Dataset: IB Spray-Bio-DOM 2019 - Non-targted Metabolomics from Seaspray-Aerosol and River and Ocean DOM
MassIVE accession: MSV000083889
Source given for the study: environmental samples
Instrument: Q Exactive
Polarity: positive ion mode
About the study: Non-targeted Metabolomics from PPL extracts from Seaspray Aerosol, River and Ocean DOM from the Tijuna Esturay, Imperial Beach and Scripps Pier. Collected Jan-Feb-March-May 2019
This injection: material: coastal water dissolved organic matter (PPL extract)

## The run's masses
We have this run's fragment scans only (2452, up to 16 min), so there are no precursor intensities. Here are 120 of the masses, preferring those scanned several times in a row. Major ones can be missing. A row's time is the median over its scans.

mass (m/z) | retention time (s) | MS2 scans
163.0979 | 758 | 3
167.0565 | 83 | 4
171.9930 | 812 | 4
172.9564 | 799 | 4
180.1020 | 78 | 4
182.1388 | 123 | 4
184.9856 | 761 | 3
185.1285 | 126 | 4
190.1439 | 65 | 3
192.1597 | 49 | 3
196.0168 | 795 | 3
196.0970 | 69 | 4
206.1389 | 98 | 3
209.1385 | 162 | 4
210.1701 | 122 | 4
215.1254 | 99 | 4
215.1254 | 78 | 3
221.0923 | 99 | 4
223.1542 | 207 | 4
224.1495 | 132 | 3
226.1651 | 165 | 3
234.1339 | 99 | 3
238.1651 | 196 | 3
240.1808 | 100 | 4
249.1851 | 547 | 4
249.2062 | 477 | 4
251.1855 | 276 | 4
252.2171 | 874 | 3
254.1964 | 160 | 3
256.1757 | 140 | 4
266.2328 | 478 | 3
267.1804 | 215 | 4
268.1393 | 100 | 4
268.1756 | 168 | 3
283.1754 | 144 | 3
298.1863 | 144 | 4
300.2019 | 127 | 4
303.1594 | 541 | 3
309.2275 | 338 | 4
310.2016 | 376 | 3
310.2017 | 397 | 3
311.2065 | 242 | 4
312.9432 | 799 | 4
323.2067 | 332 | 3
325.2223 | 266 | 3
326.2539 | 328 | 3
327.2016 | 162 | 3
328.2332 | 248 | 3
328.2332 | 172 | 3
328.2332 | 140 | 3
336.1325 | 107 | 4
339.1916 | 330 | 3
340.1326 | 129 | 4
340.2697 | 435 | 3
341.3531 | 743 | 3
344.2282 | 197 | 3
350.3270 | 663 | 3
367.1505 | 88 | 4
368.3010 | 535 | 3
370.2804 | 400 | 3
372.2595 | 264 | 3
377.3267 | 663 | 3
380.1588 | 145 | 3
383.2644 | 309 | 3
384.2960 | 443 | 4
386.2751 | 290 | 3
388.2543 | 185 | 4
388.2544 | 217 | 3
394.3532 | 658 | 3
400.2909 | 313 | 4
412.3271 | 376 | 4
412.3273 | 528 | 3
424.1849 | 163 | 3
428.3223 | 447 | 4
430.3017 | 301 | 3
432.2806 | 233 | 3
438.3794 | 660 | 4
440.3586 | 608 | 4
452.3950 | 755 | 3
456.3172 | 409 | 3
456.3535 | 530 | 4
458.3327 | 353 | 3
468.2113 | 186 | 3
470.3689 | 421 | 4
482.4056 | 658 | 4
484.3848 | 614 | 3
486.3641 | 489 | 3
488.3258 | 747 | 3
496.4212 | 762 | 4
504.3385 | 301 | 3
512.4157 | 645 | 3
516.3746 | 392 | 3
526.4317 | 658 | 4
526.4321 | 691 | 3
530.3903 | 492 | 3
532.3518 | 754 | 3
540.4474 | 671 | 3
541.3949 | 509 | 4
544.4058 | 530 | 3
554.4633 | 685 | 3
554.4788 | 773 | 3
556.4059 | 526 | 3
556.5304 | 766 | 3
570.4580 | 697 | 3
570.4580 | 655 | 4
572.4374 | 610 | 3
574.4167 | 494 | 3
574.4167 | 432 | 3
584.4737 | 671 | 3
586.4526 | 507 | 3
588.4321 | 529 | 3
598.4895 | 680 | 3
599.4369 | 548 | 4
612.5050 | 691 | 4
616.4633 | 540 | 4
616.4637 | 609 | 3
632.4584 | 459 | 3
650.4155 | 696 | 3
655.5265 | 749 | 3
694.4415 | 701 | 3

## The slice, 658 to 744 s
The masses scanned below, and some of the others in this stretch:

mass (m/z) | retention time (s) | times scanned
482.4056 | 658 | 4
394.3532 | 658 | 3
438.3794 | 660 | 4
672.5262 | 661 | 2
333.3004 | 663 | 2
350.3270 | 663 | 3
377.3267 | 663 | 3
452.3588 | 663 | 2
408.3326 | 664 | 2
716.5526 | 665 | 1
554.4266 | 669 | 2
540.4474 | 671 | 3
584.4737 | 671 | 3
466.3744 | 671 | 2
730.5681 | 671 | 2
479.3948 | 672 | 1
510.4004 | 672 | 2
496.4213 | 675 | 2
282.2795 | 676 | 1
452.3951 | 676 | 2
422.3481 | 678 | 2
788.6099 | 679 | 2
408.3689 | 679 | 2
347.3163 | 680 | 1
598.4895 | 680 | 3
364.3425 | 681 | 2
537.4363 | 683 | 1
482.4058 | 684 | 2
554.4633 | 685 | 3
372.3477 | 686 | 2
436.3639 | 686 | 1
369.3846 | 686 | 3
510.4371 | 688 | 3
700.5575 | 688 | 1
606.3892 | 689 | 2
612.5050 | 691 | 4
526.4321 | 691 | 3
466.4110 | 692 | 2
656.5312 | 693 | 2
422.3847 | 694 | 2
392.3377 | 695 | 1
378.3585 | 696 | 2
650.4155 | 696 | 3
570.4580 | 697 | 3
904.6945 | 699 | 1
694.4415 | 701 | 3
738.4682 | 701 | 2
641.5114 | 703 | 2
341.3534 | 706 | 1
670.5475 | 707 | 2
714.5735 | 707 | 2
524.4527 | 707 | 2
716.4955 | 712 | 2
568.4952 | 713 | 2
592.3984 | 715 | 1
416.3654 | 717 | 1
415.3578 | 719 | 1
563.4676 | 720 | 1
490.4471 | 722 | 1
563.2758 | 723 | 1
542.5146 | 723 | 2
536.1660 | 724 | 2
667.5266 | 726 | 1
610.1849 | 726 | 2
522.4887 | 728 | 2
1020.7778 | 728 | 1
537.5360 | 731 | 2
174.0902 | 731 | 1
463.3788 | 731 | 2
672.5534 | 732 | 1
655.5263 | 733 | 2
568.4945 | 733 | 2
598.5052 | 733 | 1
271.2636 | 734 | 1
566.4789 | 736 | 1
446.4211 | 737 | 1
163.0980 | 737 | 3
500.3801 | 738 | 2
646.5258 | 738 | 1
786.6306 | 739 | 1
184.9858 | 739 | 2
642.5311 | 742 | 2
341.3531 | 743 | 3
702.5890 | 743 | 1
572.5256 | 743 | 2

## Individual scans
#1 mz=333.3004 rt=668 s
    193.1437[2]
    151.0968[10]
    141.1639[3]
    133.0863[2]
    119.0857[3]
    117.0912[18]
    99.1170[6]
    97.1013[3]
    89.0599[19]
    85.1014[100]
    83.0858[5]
Ion C19H41O4+, likely [M+H]+ of C19H40O4; structure open. Likely class: Organooxygen compounds.
Ranked candidates for C19H40O4 [M+H]+:
  1-[1-(1-decoxypropan-2-yloxy)propan-2-yloxy]propan-2-ol, CCCCCCCCCCOCC(C)OCC(C)OCC(C)O (0.26)
  2-[2-(2-tridecoxyethoxy)ethoxy]ethanol, CCCCCCCCCCCCCOCCOCCOCCO (0.11)
  CC(CO)OCC(C)OCC(C)OC(C)(C)C(C)CC(C)(C)C (0.03)
  not listed (0.60)
Assigned peaks:
  83.0858 = C6H11+
  85.1014 = C6H13+
  99.1170 = C7H15+
  117.0912 = C6H13O2+
  151.0968 = C6H15O4+

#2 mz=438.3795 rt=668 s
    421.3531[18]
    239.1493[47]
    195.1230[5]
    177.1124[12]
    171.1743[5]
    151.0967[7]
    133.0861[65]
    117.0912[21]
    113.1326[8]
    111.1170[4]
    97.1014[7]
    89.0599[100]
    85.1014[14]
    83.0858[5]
Tentatively 2-[2-[2-[2-(2-tridecoxyethoxy)ethoxy]ethoxy]ethoxy]ethanol, CCCCCCCCCCCCCOCCOCCOCCOCCOCCO or a related isomer (C23H48O6, [M+NH4]+). Likely class: Organooxygen compounds.
Ranked candidates for C23H48O6 [M+NH4]+:
  2-[2-[2-[2-(2-tridecoxyethoxy)ethoxy]ethoxy]ethoxy]ethanol, CCCCCCCCCCCCCOCCOCCOCCOCCOCCO (0.44)
  not listed (0.56)
Assigned peaks:
  83.0858 = C6H11+
  85.1014 = C6H13+
  97.1014 = C7H13+
  113.1326 = C8H17+
  117.0912 = C6H13O2+
  151.0967 = C6H15O4+
  171.1743 = C11H23O+
  195.1230 = C8H19O5+
  239.1493 = C10H23O6+
  421.3531 = C23H49O6+ (loss of NH3)

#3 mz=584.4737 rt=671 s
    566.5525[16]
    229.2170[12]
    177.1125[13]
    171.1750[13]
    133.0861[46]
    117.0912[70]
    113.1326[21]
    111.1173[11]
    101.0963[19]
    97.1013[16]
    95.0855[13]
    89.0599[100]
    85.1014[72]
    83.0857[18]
Tentatively CCCCCCCCCCCCCCOCCOCCOCCOCCOCCOCCOCCOCCO or a related isomer (C30H62O9, [M+NH4]+). Likely class: Organooxygen compounds. A better scan would help confirm this.
Assigned peaks:
  83.0857 = C6H11+
  85.1014 = C6H13+
  89.0599 = C4H9O2+
  95.0855 = C7H11+
  97.1013 = C7H13+
  101.0963 = C6H13O+
  111.1173 = C8H15+
  113.1326 = C8H17+
  117.0912 = C6H13O2+
  171.1750 = C11H23O+
  177.1125 = C8H17O4+
  229.2170 = C14H29O2+

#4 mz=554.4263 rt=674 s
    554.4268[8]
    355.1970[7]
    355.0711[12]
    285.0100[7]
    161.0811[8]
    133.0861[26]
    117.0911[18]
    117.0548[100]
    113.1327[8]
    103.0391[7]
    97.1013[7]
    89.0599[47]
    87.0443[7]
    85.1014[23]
Likely CCCCCCCCCCCCCOCCOCCOCCOCCOCCOCCOCC(=O)OC or a close isomer (C28H56O9, [M+NH4]+). Likely class: Carboxylic acids and derivatives.
Assigned peaks:
  85.1014 = C6H13+
  87.0443 = C4H7O2+
  89.0599 = C4H9O2+
  97.1013 = C7H13+
  103.0391 = C4H7O3+
  113.1327 = C8H17+
  117.0548 = C5H9O3+
  117.0911 = C6H13O2+
  161.0811 = C7H13O4+
  355.1970 = C15H31O9+
  554.4268 = C28H60NO9+ (precursor)

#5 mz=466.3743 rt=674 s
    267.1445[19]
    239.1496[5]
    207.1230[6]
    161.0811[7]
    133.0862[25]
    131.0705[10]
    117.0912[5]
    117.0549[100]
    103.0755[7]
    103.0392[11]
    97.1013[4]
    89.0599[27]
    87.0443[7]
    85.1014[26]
Tentatively CCCCCCCCCCCCCOCCOCCOCCOCCOCC(=O)OC or a related isomer (C24H48O7, [M+NH4]+). Likely class: Carboxylic acids and derivatives.
Assigned peaks:
  85.1014 = C6H13+
  87.0443 = C4H7O2+
  97.1013 = C7H13+
  103.0392 = C4H7O3+
  103.0755 = C5H11O2+
  117.0549 = C5H9O3+
  117.0912 = C6H13O2+
  131.0705 = C6H11O3+
  161.0811 = C7H13O4+
  207.1230 = C9H19O5+
  239.1496 = C10H23O6+
  267.1445 = C11H23O7+

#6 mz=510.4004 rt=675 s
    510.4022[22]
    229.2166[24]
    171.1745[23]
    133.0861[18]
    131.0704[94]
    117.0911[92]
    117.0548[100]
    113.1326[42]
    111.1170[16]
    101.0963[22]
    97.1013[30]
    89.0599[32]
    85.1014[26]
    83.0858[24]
Ion C26H56NO8+, likely [M+NH4]+ of C26H52O8; structure open.
Assigned peaks:
  83.0858 = C6H11+
  85.1014 = C6H13+
  89.0599 = C4H9O2+
  97.1013 = C7H13+
  101.0963 = C6H13O+
  111.1170 = C8H15+
  113.1326 = C8H17+
  117.0548 = C5H9O3+
  117.0911 = C6H13O2+
  131.0704 = C6H11O3+
  171.1745 = C11H23O+
  229.2166 = C14H29O2+
  510.4022 = C26H56NO8+ (precursor)

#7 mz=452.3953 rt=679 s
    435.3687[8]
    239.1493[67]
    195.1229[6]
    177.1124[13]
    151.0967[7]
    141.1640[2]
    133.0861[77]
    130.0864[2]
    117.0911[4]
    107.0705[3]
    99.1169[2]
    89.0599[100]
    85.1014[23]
Tentatively CCCCCCCCCCCCCCOCCOCCOCCOCCOCCO or a related isomer (C24H50O6, [M+NH4]+).
Ranked candidates for C24H50O6 [M+NH4]+:
  CCCCCCCCCCCCCCOCCOCCOCCOCCOCCO (0.43)
  not listed (0.57)
Assigned peaks:
  85.1014 = C6H13+
  117.0911 = C6H13O2+
  151.0967 = C6H15O4+
  195.1229 = C8H19O5+
  239.1493 = C10H23O6+
  435.3687 = C24H51O6+ (loss of NH3)

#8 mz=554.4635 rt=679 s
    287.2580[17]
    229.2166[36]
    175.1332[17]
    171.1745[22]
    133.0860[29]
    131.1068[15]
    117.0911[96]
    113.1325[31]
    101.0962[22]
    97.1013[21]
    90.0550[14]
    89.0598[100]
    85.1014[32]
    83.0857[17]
Tentatively CCCCCCCCCCCCCCCOCCOCCOCCOCCOCCOCCOCCO or a related isomer (C29H60O8, [M+NH4]+). Likely class: Organooxygen compounds.
Assigned peaks:
  83.0857 = C6H11+
  85.1014 = C6H13+
  97.1013 = C7H13+
  101.0962 = C6H13O+
  113.1325 = C8H17+
  117.0911 = C6H13O2+
  131.1068 = C7H15O2+
  171.1745 = C11H23O+
  175.1332 = C9H19O3+
  229.2166 = C14H29O2+
  287.2580 = C17H35O3+

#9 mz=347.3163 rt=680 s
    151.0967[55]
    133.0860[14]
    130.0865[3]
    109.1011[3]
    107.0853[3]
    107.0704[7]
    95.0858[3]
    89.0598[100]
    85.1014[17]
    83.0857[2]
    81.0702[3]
Likely 2-[2-(2-tetradecoxyethoxy)ethoxy]ethanol, CCCCCCCCCCCCCCOCCOCCOCCO or a close isomer (C20H42O4, [M+H]+). Likely class: Organooxygen compounds.
Assigned peaks:
  85.1014 = C6H13+
  107.0704 = C4H11O3+
  151.0967 = C6H15O4+

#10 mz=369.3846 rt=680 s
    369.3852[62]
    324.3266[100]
Likely Stearamidopropyl dimethylamine, CCCCCCCCCCCCCCCCCC(=O)NCCCN(C)C or a close isomer (C23H48N2O, [M+H]+). Likely class: Fatty Acyls.
Assigned peaks:
  324.3266 = C21H42NO+ (loss of C2H7N)
  369.3852 = C23H49N2O+ (precursor)

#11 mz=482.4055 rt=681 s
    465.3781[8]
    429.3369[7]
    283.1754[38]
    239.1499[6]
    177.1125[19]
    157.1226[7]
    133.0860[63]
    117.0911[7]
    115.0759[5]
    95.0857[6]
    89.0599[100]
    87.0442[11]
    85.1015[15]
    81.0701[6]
Ion C25H56NO7+, likely [M+NH4]+ of C25H52O7; structure open.
Ranked candidates for C25H52O7 [M+NH4]+:
  CCCCCCCCCCCCCOCCOCCOCCOCCOCCOCCO (0.13)
  CCCCCCCCCCCC(C)OCCOCCOCCOCCOCCOCCO (in silico) (0.07)
  not listed (0.80)
Assigned peaks:
  81.0701 = C6H9+
  85.1015 = C6H13+
  87.0442 = C4H7O2+
  95.0857 = C7H11+
  115.0759 = C6H11O2+
  117.0911 = C6H13O2+
  157.1226 = C9H17O2+
  239.1499 = C10H23O6+
  283.1754 = C12H27O7+
  465.3781 = C25H53O7+ (loss of NH3)

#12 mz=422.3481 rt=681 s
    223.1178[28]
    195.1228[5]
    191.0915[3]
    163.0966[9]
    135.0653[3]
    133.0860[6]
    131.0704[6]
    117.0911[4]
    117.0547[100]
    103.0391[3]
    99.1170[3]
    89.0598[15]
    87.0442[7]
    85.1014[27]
Tentatively methyl 2-[2-[2-(2-tridecoxyethoxy)ethoxy]ethoxy]acetate, CCCCCCCCCCCCCOCCOCCOCCOCC(=O)OC or a related isomer (C22H44O6, [M+NH4]+). Likely class: Carboxylic acids and derivatives.
Assigned peaks:
  85.1014 = C6H13+
  87.0442 = C4H7O2+
  117.0547 = C5H9O3+
  117.0911 = C6H13O2+
  131.0704 = C6H11O3+
  163.0966 = C7H15O4+
  195.1228 = C8H19O5+
  223.1178 = C9H19O6+

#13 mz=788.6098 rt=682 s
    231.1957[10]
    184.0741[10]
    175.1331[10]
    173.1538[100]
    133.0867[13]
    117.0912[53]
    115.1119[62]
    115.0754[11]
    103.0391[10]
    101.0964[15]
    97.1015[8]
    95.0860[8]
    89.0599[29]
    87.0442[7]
Ion C40H86NO13+, likely [M+NH4]+ of C40H82O13; structure open. Likely class: Organooxygen compounds.
Ranked candidates for C40H82O13 [M+NH4]+:
  CCCCOCC(C)OCC(C)OCC(C)OCC(C)OCC(C)OCC(C)OCC(C)OCC(C)OCC(C)OCC(C)OCC(C)OCC(C)O (0.49)
  CCCCOC(C)COC(C)COC(C)COC(C)COC(C)COC(C)COC(C)COC(C)COC(C)COC(C)COC(C)COC(C)CO (0.15)
  not listed (0.36)
Assigned peaks:
  87.0442 = C4H7O2+
  89.0599 = C4H9O2+
  95.0860 = C7H11+
  97.1015 = C7H13+
  101.0964 = C6H13O+
  103.0391 = C4H7O3+
  115.0754 = C6H11O2+
  115.1119 = C7H15O+
  117.0912 = C6H13O2+
  173.1538 = C10H21O2+
  175.1331 = C9H19O3+
  231.1957 = C13H27O3+

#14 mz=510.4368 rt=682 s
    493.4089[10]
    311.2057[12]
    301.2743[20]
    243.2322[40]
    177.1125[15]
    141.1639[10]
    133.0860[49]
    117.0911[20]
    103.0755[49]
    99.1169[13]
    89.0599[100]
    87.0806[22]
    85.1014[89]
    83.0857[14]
Ion C27H60NO7+, likely [M+NH4]+ of C27H56O7; structure open. Likely class: Organooxygen compounds.
Ranked candidates for C27H56O7 [M+NH4]+:
  CCCCCCCCCCCCOCC(C)OCC(C)OCC(C)OCCOCCOCCO (0.18)
  CCCCCCCCCCCCCCCOCCOCCOCCOCCOCCOCCO (0.05)
  not listed (0.77)
Assigned peaks:
  83.0857 = C6H11+
  85.1014 = C6H13+
  87.0806 = C5H11O+
  99.1169 = C7H15+
  103.0755 = C5H11O2+
  117.0911 = C6H13O2+
  141.1639 = C10H21+
  243.2322 = C15H31O2+
  493.4089 = C27H57O7+ (loss of NH3)

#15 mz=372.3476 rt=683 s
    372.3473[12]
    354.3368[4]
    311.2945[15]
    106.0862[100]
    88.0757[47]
Likely N,N-bis(2-hydroxyethyl)octadecanamide, CCCCCCCCCCCCCCCCCC(=O)N(CCO)CCO or a close isomer (C22H45NO3, [M+H]+). Likely class: Fatty Acyls.
Assigned peaks:
  88.0757 = C4H10NO+
  106.0862 = C4H12NO2+
  311.2945 = C20H39O2+ (loss of C2H7NO)
  372.3473 = C22H46NO3+ (precursor)

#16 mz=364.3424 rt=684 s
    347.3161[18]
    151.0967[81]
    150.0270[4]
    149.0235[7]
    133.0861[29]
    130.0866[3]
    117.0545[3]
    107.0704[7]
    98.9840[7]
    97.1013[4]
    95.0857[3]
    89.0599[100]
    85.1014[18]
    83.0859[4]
Elutes with scan 9, and together they fit one molecule, C20H42O4, as [M+H]+ there and [M+NH4]+ here. Tentatively 2-[2-(2-tetradecoxyethoxy)ethoxy]ethanol, CCCCCCCCCCCCCCOCCOCCOCCO or a related isomer (C20H42O4, [M+NH4]+). Likely class: Organooxygen compounds.
Ranked candidates for C20H42O4 [M+NH4]+:
  2-[2-(2-tetradecoxyethoxy)ethoxy]ethanol, CCCCCCCCCCCCCCOCCOCCOCCO (0.45)
  not listed (0.55)
Assigned peaks:
  85.1014 = C6H13+
  97.1013 = C7H13+
  107.0704 = C4H11O3+
  151.0967 = C6H15O4+
  347.3161 = C20H43O4+ (loss of NH3)

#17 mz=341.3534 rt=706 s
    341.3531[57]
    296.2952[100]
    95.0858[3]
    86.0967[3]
Tentatively N-[3-(dimethylamino)propyl]hexadecanamide, CCCCCCCCCCCCCCCC(=O)NCCCN(C)C or a related isomer (C21H44N2O, [M+H]+).
Assigned peaks:
  296.2952 = C19H38NO+ (loss of C2H7N)
  341.3531 = C21H45N2O+ (precursor)

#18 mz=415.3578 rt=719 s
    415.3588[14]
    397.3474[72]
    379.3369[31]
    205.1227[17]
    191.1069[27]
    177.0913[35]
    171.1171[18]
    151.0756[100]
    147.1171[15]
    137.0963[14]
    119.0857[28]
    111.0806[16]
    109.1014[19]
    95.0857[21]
Composition C28H47O2+; not identified further. Likely class: Steroids and steroid derivatives.
Assigned peaks:
  95.0857 = C7H11+
  109.1014 = C8H13+
  111.0806 = C7H11O+
  119.0857 = C9H11+
  137.0963 = C9H13O+
  147.1171 = C11H15+
  151.0756 = C9H11O2+
  171.1171 = C13H15+
  177.0913 = C11H13O2+
  191.1069 = C12H15O2+
  205.1227 = C13H17O2+
  379.3369 = C28H43+ (loss of 2 H2O)
  397.3474 = C28H45O+ (loss of H2O)
  415.3588 = C28H47O2+ (precursor)

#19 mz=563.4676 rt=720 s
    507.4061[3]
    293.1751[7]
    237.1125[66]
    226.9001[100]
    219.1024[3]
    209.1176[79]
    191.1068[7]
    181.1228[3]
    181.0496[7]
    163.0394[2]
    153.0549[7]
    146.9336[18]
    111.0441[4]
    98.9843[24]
Ion C35H63O5+, likely [M+H]+ of C35H62O5; structure open.
Assigned peaks:
  153.0549 = C8H9O3+
  181.0496 = C9H9O4+
  191.1068 = C12H15O2+
  209.1176 = C12H17O3+
  237.1125 = C13H17O4+
  293.1751 = C17H25O4+

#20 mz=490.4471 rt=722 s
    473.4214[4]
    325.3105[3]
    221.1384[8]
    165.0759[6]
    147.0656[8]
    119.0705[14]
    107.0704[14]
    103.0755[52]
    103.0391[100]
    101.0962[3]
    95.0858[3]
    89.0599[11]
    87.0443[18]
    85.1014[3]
Ion C28H60NO5+, likely [M+NH4]+ of C28H56O5; structure open. Likely class: Carboxylic acids and derivatives.
Assigned peaks:
  87.0443 = C4H7O2+
  103.0391 = C4H7O3+
  103.0755 = C5H11O2+
  107.0704 = C4H11O3+
  119.0705 = C5H11O3+
  147.0656 = C6H11O4+
  165.0759 = C6H13O5+

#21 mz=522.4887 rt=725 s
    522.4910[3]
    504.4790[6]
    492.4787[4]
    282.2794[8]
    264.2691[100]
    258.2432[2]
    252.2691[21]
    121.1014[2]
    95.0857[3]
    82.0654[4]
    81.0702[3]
Level 3: Cer 18:1;O2/15:1 | C33H63NO3 | [M+H]+. Double-bond positions are not determined.
Assigned peaks:
  82.0654 = C5H8N+
  252.2691 = C17H34N+
  264.2691 = C18H34N+
  282.2794 = C18H36NO+
  504.4790 = C33H62NO2+ (loss of H2O)
  522.4910 = C33H64NO3+ (precursor)

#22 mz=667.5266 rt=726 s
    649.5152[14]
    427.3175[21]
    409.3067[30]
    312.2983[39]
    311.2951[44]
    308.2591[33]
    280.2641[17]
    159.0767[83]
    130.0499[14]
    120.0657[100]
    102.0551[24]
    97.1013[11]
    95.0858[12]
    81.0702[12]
Ion C38H71N2O7+, likely [M+H]+ of C38H70N2O7; structure open. Likely class: Carboxylic acids and derivatives.
Assigned peaks:
  81.0702 = C6H9+
  95.0858 = C7H11+
  97.1013 = C7H13+
  102.0551 = C4H8NO2+
  120.0657 = C4H10NO3+
  130.0499 = C5H8NO3+
  159.0767 = C6H11N2O3+
  280.2641 = C18H34NO+
  308.2591 = C19H34NO2+
  311.2951 = C20H39O2+
  409.3067 = C23H41N2O4+
  427.3175 = C23H43N2O5+
  649.5152 = C38H69N2O6+ (loss of H2O)

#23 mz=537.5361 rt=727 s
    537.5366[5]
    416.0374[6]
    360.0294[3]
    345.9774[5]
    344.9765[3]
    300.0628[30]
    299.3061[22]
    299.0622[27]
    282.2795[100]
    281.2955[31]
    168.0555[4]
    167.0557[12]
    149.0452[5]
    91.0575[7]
Ion C34H69N2O2+, likely [M+H]+ of C34H68N2O2; structure open. A better scan would help confirm this.
Ranked candidates for C34H68N2O2 [M+H]+:
  N-[2-(hexadecanoylamino)ethyl]hexadecanamide, CCCCCCCCCCCCCCCC(=O)NCCNC(=O)CCCCCCCCCCCCCCC (0.34)
  not listed (0.66)
Assigned peaks:
  281.2955 = C18H37N2+
  282.2795 = C18H36NO+
  299.3061 = C18H39N2O+
  537.5366 = C34H69N2O2+ (precursor)

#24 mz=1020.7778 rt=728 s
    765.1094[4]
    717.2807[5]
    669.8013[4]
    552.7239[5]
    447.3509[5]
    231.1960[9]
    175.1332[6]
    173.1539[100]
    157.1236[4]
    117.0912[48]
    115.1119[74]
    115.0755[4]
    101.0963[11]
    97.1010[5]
Tentative composition C52H110NO17+.
Ranked candidates for C52H106O17 [M+NH4]+:
  CCCCOCC(C)OCC(C)OCC(C)OCC(C)OCC(C)OCC(C)OCC(C)OCC(C)OCC(C)OCC(C)OCC(C)OCC(C)OCC(C)OCC(C)OCC(C)OCC(C)O (0.48)
  not listed (0.52)
Assigned peaks:
  97.1010 = C7H13+
  101.0963 = C6H13O+
  115.0755 = C6H11O2+
  115.1119 = C7H15O+
  117.0912 = C6H13O2+
  173.1539 = C10H21O2+
  175.1332 = C9H19O3+
  231.1960 = C13H27O3+

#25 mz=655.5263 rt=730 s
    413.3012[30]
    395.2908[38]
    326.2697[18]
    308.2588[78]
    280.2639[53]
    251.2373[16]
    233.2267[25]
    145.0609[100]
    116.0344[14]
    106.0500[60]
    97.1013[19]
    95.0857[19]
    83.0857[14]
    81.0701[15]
Ion C37H71N2O7+, likely [M+H]+ of C37H70N2O7; structure open.
Assigned peaks:
  81.0701 = C6H9+
  83.0857 = C6H11+
  95.0857 = C7H11+
  97.1013 = C7H13+
  106.0500 = C3H8NO3+
  116.0344 = C4H6NO3+
  145.0609 = C5H9N2O3+
  233.2267 = C17H29+
  251.2373 = C17H31O+
  280.2639 = C18H34NO+
  308.2588 = C19H34NO2+
  326.2697 = C19H36NO3+
  395.2908 = C22H39N2O4+
  413.3012 = C22H41N2O5+

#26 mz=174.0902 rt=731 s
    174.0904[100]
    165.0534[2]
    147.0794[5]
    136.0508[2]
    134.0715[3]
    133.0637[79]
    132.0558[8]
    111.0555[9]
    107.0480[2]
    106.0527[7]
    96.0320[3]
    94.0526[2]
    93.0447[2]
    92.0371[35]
By mass alone: 132.0558 C7H6N3+. No formula scored well. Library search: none.

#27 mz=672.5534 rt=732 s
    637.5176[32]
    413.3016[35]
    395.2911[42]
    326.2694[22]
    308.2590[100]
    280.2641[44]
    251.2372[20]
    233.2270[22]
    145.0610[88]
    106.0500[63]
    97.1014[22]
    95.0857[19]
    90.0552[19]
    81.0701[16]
Comes out with scan 25, and the two masses fit one molecule, C37H70N2O7, as [M+H]+ there and [M+NH4]+ here. Tentatively CC(C)CCCCCCCCCCCC(=O)OC(CCCCCCCCCCCC(C)C)CC(=O)NCC(=O)NC(CO)C(=O)O or a related isomer (C37H70N2O7, [M+NH4]+). Likely class: Carboxylic acids and derivatives.
Ranked candidates for C37H70N2O7 [M+NH4]+:
  CC(C)CCCCCCCCCCCC(=O)OC(CCCCCCCCCCCC(C)C)CC(=O)NCC(=O)NC(CO)C(=O)O (0.20)
  not listed (0.80)
Assigned peaks:
  81.0701 = C6H9+
  90.0552 = C3H8NO2+
  95.0857 = C7H11+
  97.1014 = C7H13+
  106.0500 = C3H8NO3+
  145.0610 = C5H9N2O3+
  233.2270 = C17H29+
  251.2372 = C17H31O+
  280.2641 = C18H34NO+
  308.2590 = C19H34NO2+
  326.2694 = C19H36NO3+
  413.3016 = C22H41N2O5+
  637.5176 = C37H69N2O6+ (loss of H2O + NH3)

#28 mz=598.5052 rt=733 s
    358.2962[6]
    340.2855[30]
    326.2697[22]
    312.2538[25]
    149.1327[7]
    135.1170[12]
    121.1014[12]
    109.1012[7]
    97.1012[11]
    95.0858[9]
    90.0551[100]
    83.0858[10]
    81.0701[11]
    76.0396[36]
Ion C35H68NO6+, likely [M+H]+ of C35H67NO6; structure open. Likely class: Carboxylic acids and derivatives.
Assigned peaks:
  76.0396 = C2H6NO2+
  81.0701 = C6H9+
  83.0858 = C6H11+
  90.0551 = C3H8NO2+
  95.0858 = C7H11+
  97.1012 = C7H13+
  109.1012 = C8H13+
  121.1014 = C9H13+
  135.1170 = C10H15+
  149.1327 = C11H17+
  312.2538 = C18H34NO3+
  326.2697 = C19H36NO3+
  340.2855 = C20H38NO3+
  358.2962 = C20H40NO4+

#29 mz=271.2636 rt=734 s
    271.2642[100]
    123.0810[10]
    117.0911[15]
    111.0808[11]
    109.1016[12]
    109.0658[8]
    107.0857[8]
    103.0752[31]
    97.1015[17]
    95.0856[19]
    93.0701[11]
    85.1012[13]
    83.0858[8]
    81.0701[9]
Ion C17H35O2+, likely [M+H]+ of C17H34O2; structure open. Likely class: Fatty Acyls.
Assigned peaks:
  81.0701 = C6H9+
  83.0858 = C6H11+
  85.1012 = C6H13+
  93.0701 = C7H9+
  95.0856 = C7H11+
  97.1015 = C7H13+
  103.0752 = C5H11O2+
  107.0857 = C8H11+
  109.1016 = C8H13+
  111.0808 = C7H11O+
  117.0911 = C6H13O2+
  271.2642 = C17H35O2+ (precursor)

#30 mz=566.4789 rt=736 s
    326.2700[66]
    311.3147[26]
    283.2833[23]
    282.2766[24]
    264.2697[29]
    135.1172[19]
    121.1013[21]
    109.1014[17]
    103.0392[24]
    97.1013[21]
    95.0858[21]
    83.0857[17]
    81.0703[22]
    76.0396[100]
Ion C34H64NO5+, likely [M+H]+ of C34H63NO5; structure open. Likely class: Carboxylic acids and derivatives. A better scan would help confirm this.
Ranked candidates for C34H63NO5 [M+H]+:
  CC(C)CCCCCCCC=CCCC(=O)OC(CCCCCCCCCCCC(C)C)CC(=O)NCC(=O)O (0.15)
  CCCCCC=CCCCCCCCC(=O)OC(CCCCCCCC)CCCCCCCC(=O)NCC(=O)O (0.05)
  not listed (0.80)
Assigned peaks:
  76.0396 = C2H6NO2+
  81.0703 = C6H9+
  83.0857 = C6H11+
  95.0858 = C7H11+
  97.1013 = C7H13+
  103.0392 = C4H7O3+
  109.1014 = C8H13+
  121.1013 = C9H13+
  135.1172 = C10H15+
  264.2697 = C18H34N+
  326.2700 = C19H36NO3+

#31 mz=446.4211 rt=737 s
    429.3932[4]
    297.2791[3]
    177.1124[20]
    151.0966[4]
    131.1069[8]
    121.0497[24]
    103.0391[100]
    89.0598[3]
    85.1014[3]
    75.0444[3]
Composition C26H56NO4+; not identified further.
Assigned peaks:
  103.0391 = C4H7O3+
  121.0497 = C4H9O4+
  131.1069 = C7H15O2+
  429.3932 = C26H53O4+ (loss of NH3)

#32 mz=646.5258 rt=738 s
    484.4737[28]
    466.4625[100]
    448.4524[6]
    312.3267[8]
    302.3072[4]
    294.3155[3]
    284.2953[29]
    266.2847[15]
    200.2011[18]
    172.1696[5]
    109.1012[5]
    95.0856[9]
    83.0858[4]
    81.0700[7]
Likely the lipid HexCer 30:0;O2 (C36H71NO8, [M+H]+).
Assigned peaks:
  81.0700 = C6H9+
  95.0856 = C7H11+
  109.1012 = C8H13+
  172.1696 = C10H22NO+
  200.2011 = C12H26NO+
  266.2847 = C18H36N+
  284.2953 = C18H38NO+
  312.3267 = C20H42NO+
  448.4524 = C30H58NO+
  466.4625 = C30H60NO2+
  484.4737 = C30H62NO3+

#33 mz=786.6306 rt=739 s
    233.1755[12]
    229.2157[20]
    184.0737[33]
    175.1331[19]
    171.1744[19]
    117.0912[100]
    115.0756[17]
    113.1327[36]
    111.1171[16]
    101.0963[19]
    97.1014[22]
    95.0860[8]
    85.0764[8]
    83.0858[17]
By mass alone: 171.1744 C11H23O+, 117.0912 C6H13O2+, 115.0756 C6H11O2+, 113.1327 C8H17+, 111.1171 C8H15+, 101.0963 C6H13O+, 97.1014 C7H13+, 95.0860 C7H11+, 85.0764 C4H9N2+, 83.0858 C6H11+. No formula scored well. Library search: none.

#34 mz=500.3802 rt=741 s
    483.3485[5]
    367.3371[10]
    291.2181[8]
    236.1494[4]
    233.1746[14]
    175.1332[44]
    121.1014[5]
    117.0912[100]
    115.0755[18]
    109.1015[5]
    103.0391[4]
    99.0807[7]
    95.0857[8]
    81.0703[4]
Likely PPG (8), CC(O)COC(C)COC(C)COC(C)COC(C)COC(C)COC(C)COC(C)CO (C24H50O9, [M+NH4]+).
Ranked candidates for C24H50O9 [M+NH4]+:
  PPG (8), CC(O)COC(C)COC(C)COC(C)COC(C)COC(C)COC(C)COC(C)CO (0.74)
  OCCCOCCCOCCCOCCCOCCCOCCCOCCCOCCCO (0.05)
  CC(O)COC(C)COC(C)COC(C)COCC(C)OCC(C)OCC(C)OCC(C)O (0.04)
  not listed (0.17)
Assigned peaks:
  81.0703 = C6H9+
  95.0857 = C7H11+
  99.0807 = C6H11O+
  103.0391 = C4H7O3+
  109.1015 = C8H13+
  115.0755 = C6H11O2+
  117.0912 = C6H13O2+
  121.1014 = C9H13+
  175.1332 = C9H19O3+
  233.1746 = C12H25O4+

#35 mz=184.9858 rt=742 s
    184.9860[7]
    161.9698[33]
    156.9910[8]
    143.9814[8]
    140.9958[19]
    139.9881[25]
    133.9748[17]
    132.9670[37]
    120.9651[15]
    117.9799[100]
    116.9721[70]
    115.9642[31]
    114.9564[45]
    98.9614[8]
Likely inorganic or metal-containing ion.

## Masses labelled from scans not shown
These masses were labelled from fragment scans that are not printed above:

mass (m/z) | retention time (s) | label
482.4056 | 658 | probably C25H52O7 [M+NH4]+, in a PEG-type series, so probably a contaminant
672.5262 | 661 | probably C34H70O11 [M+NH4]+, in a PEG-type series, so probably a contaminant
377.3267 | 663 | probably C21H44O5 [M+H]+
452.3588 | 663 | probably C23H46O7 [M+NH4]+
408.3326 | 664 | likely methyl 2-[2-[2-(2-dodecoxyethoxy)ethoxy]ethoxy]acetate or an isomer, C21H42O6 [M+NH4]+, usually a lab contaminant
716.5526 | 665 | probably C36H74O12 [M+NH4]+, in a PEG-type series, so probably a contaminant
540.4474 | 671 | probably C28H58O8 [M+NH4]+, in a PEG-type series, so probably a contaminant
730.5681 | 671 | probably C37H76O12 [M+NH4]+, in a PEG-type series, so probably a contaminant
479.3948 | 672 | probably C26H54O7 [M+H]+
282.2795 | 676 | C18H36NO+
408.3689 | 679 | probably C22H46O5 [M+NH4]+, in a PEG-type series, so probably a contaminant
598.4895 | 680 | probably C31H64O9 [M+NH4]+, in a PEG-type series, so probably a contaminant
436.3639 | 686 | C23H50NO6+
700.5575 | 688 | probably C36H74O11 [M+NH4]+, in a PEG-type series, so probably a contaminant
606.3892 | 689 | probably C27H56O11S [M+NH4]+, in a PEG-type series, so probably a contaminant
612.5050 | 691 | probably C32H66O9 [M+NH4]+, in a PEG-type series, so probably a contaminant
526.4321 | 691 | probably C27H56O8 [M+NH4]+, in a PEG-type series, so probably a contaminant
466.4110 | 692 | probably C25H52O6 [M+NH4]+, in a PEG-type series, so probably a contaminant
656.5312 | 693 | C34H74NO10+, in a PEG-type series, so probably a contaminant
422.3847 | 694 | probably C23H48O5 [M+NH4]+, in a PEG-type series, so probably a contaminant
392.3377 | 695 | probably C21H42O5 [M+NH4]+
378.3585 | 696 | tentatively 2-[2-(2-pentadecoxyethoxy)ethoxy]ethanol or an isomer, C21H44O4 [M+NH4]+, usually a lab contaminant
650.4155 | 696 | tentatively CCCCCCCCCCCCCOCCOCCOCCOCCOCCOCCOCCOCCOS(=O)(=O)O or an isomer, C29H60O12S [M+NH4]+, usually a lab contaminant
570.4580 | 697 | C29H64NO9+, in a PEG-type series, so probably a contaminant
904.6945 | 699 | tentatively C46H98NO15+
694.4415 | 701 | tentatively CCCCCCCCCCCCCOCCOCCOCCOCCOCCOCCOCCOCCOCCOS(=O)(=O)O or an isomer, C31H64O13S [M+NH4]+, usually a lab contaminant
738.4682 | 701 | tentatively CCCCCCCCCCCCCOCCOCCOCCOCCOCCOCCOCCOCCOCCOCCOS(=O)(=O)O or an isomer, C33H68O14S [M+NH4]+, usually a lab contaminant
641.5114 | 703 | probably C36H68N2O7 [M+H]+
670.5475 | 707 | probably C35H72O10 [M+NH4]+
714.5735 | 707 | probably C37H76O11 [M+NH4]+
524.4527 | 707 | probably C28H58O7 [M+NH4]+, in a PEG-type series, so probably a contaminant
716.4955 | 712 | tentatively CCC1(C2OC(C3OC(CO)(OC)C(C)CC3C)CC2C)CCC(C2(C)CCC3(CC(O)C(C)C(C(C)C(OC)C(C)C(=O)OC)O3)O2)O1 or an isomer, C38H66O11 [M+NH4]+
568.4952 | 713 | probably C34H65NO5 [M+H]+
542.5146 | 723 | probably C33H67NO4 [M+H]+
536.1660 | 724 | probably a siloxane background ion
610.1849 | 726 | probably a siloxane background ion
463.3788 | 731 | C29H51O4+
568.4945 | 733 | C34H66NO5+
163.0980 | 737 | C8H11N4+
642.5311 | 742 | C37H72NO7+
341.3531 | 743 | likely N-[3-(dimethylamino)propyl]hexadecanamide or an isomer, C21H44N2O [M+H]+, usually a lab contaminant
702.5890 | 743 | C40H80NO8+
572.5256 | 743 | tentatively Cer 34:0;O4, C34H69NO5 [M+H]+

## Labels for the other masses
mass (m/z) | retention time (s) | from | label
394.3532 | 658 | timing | probably [M+NH4]+ of the molecule that gives 377.3267 (C21H44O5)
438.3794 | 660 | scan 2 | tentatively 2-[2-[2-[2-(2-tridecoxyethoxy)ethoxy]ethoxy]ethoxy]ethanol or an isomer, C23H48O6 [M+NH4]+, usually a lab contaminant
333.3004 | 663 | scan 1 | probably C19H40O4 [M+H]+
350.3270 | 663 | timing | probably [M+NH4]+ of the molecule that gives 333.3004 (C19H40O4)
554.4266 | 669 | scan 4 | likely CCCCCCCCCCCCCOCCOCCOCCOCCOCCOCCOCC(=O)OC or an isomer, C28H56O9 [M+NH4]+, usually a lab contaminant
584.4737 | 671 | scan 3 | tentatively CCCCCCCCCCCCCCOCCOCCOCCOCCOCCOCCOCCOCCO or an isomer, C30H62O9 [M+NH4]+, usually a lab contaminant
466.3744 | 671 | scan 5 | tentatively CCCCCCCCCCCCCOCCOCCOCCOCCOCC(=O)OC or an isomer, C24H48O7 [M+NH4]+, usually a lab contaminant
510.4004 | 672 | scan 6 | probably C26H52O8 [M+NH4]+, in a PEG-type series, so probably a contaminant
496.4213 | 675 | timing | probably [M+NH4]+ of the molecule that gives 479.3948 (C26H54O7)
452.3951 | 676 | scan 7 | tentatively CCCCCCCCCCCCCCOCCOCCOCCOCCOCCO or an isomer, C24H50O6 [M+NH4]+, usually a lab contaminant
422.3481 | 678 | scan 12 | tentatively methyl 2-[2-[2-(2-tridecoxyethoxy)ethoxy]ethoxy]acetate or an isomer, C22H44O6 [M+NH4]+, usually a lab contaminant
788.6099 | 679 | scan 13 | probably C40H82O13 [M+NH4]+, in a PEG-type series, so probably a contaminant
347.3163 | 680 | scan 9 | likely 2-[2-(2-tetradecoxyethoxy)ethoxy]ethanol or an isomer, C20H42O4 [M+H]+, usually a lab contaminant
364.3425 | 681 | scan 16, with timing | probably [M+NH4]+ of the molecule that gives 347.3163 (likely 2-[2-(2-tetradecoxyethoxy)ethoxy]ethanol or an isomer), usually a lab contaminant
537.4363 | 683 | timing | probably [M+H]+ of the molecule that gives 554.4633 (tentatively CCCCCCCCCCCCCCCOCCOCCOCCOCCOCCOCCOCCO or an isomer), usually a lab contaminant
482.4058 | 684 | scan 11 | probably C25H52O7 [M+NH4]+, in a PEG-type series, so probably a contaminant
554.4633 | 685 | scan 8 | tentatively CCCCCCCCCCCCCCCOCCOCCOCCOCCOCCOCCOCCO or an isomer, C29H60O8 [M+NH4]+, usually a lab contaminant
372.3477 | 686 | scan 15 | likely N,N-bis(2-hydroxyethyl)octadecanamide or an isomer, C22H45NO3 [M+H]+, usually a lab contaminant
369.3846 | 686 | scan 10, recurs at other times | likely Stearamidopropyl dimethylamine or an isomer, C23H48N2O [M+H]+, usually a lab contaminant (perhaps background, or a peak's tail)
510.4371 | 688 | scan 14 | probably C27H56O7 [M+NH4]+, in a PEG-type series, so probably a contaminant
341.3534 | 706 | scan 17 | tentatively N-[3-(dimethylamino)propyl]hexadecanamide or an isomer, C21H44N2O [M+H]+, usually a lab contaminant
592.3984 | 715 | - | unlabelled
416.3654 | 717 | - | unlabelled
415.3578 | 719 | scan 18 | C28H47O2+
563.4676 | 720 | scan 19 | probably C35H62O5 [M+H]+
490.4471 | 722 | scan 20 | probably C28H56O5 [M+NH4]+
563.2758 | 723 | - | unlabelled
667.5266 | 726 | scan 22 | probably C38H70N2O7 [M+H]+
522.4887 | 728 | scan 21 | Cer 18:1;O2/15:1, C33H63NO3 [M+H]+
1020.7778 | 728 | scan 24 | tentatively C52H110NO17+
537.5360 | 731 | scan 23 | probably C34H68N2O2 [M+H]+
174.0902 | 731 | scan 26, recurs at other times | unlabelled (perhaps background, or a peak's tail)
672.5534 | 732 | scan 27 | tentatively CC(C)CCCCCCCCCCCC(=O)OC(CCCCCCCCCCCC(C)C)CC(=O)NCC(=O)NC(CO)C(=O)O or an isomer, C37H70N2O7 [M+NH4]+
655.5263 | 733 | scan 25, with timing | probably [M+H]+ of the molecule that gives 672.5534 (C37H70N2O7)
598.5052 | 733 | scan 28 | probably C35H67NO6 [M+H]+
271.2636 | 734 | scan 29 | probably C17H34O2 [M+H]+
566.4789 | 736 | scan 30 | probably C34H63NO5 [M+H]+
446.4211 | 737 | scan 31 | C26H56NO4+
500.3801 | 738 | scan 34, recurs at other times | likely PPG (8), C24H50O9 [M+NH4]+, usually a lab contaminant (perhaps background, or a peak's tail)
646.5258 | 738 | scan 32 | likely HexCer 30:0;O2, C36H71NO8 [M+H]+
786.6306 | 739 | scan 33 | unlabelled
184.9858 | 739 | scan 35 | probably an inorganic or metal-containing ion

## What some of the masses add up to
- At 663 s, 2 masses probably come from one molecule, C19H40O4: 333.3004 [M+H]+ and 350.3270 [M+NH4]+.
- At 663 s, 2 masses probably come from one molecule, C21H44O5: 377.3267 [M+H]+ and 394.3532 [M+NH4]+.
- At 672 s, 2 masses probably come from one molecule, C26H54O7: 479.3948 [M+H]+ and 496.4213 [M+NH4]+.
- At 680 s, 2 masses probably come from one molecule, likely 2-[2-(2-tetradecoxyethoxy)ethoxy]ethanol or an isomer (C20H42O4), usually a lab contaminant: 347.3163 [M+H]+ and 364.3425 [M+NH4]+.
- At 685 s, 2 masses probably come from one molecule, tentatively CCCCCCCCCCCCCCCOCCOCCOCCOCCOCCOCCOCCO or an isomer (C29H60O8), usually a lab contaminant: 554.4633 [M+NH4]+ and 537.4363 [M+H]+.
- At 732 s, 2 masses probably come from one molecule, tentatively CC(C)CCCCCCCCCCCC(=O)OC(CCCCCCCCCCCC(C)C)CC(=O)NCC(=O)NC(CO)C(=O)O or an isomer (C37H70N2O7): 672.5534 [M+NH4]+ and 655.5263 [M+H]+.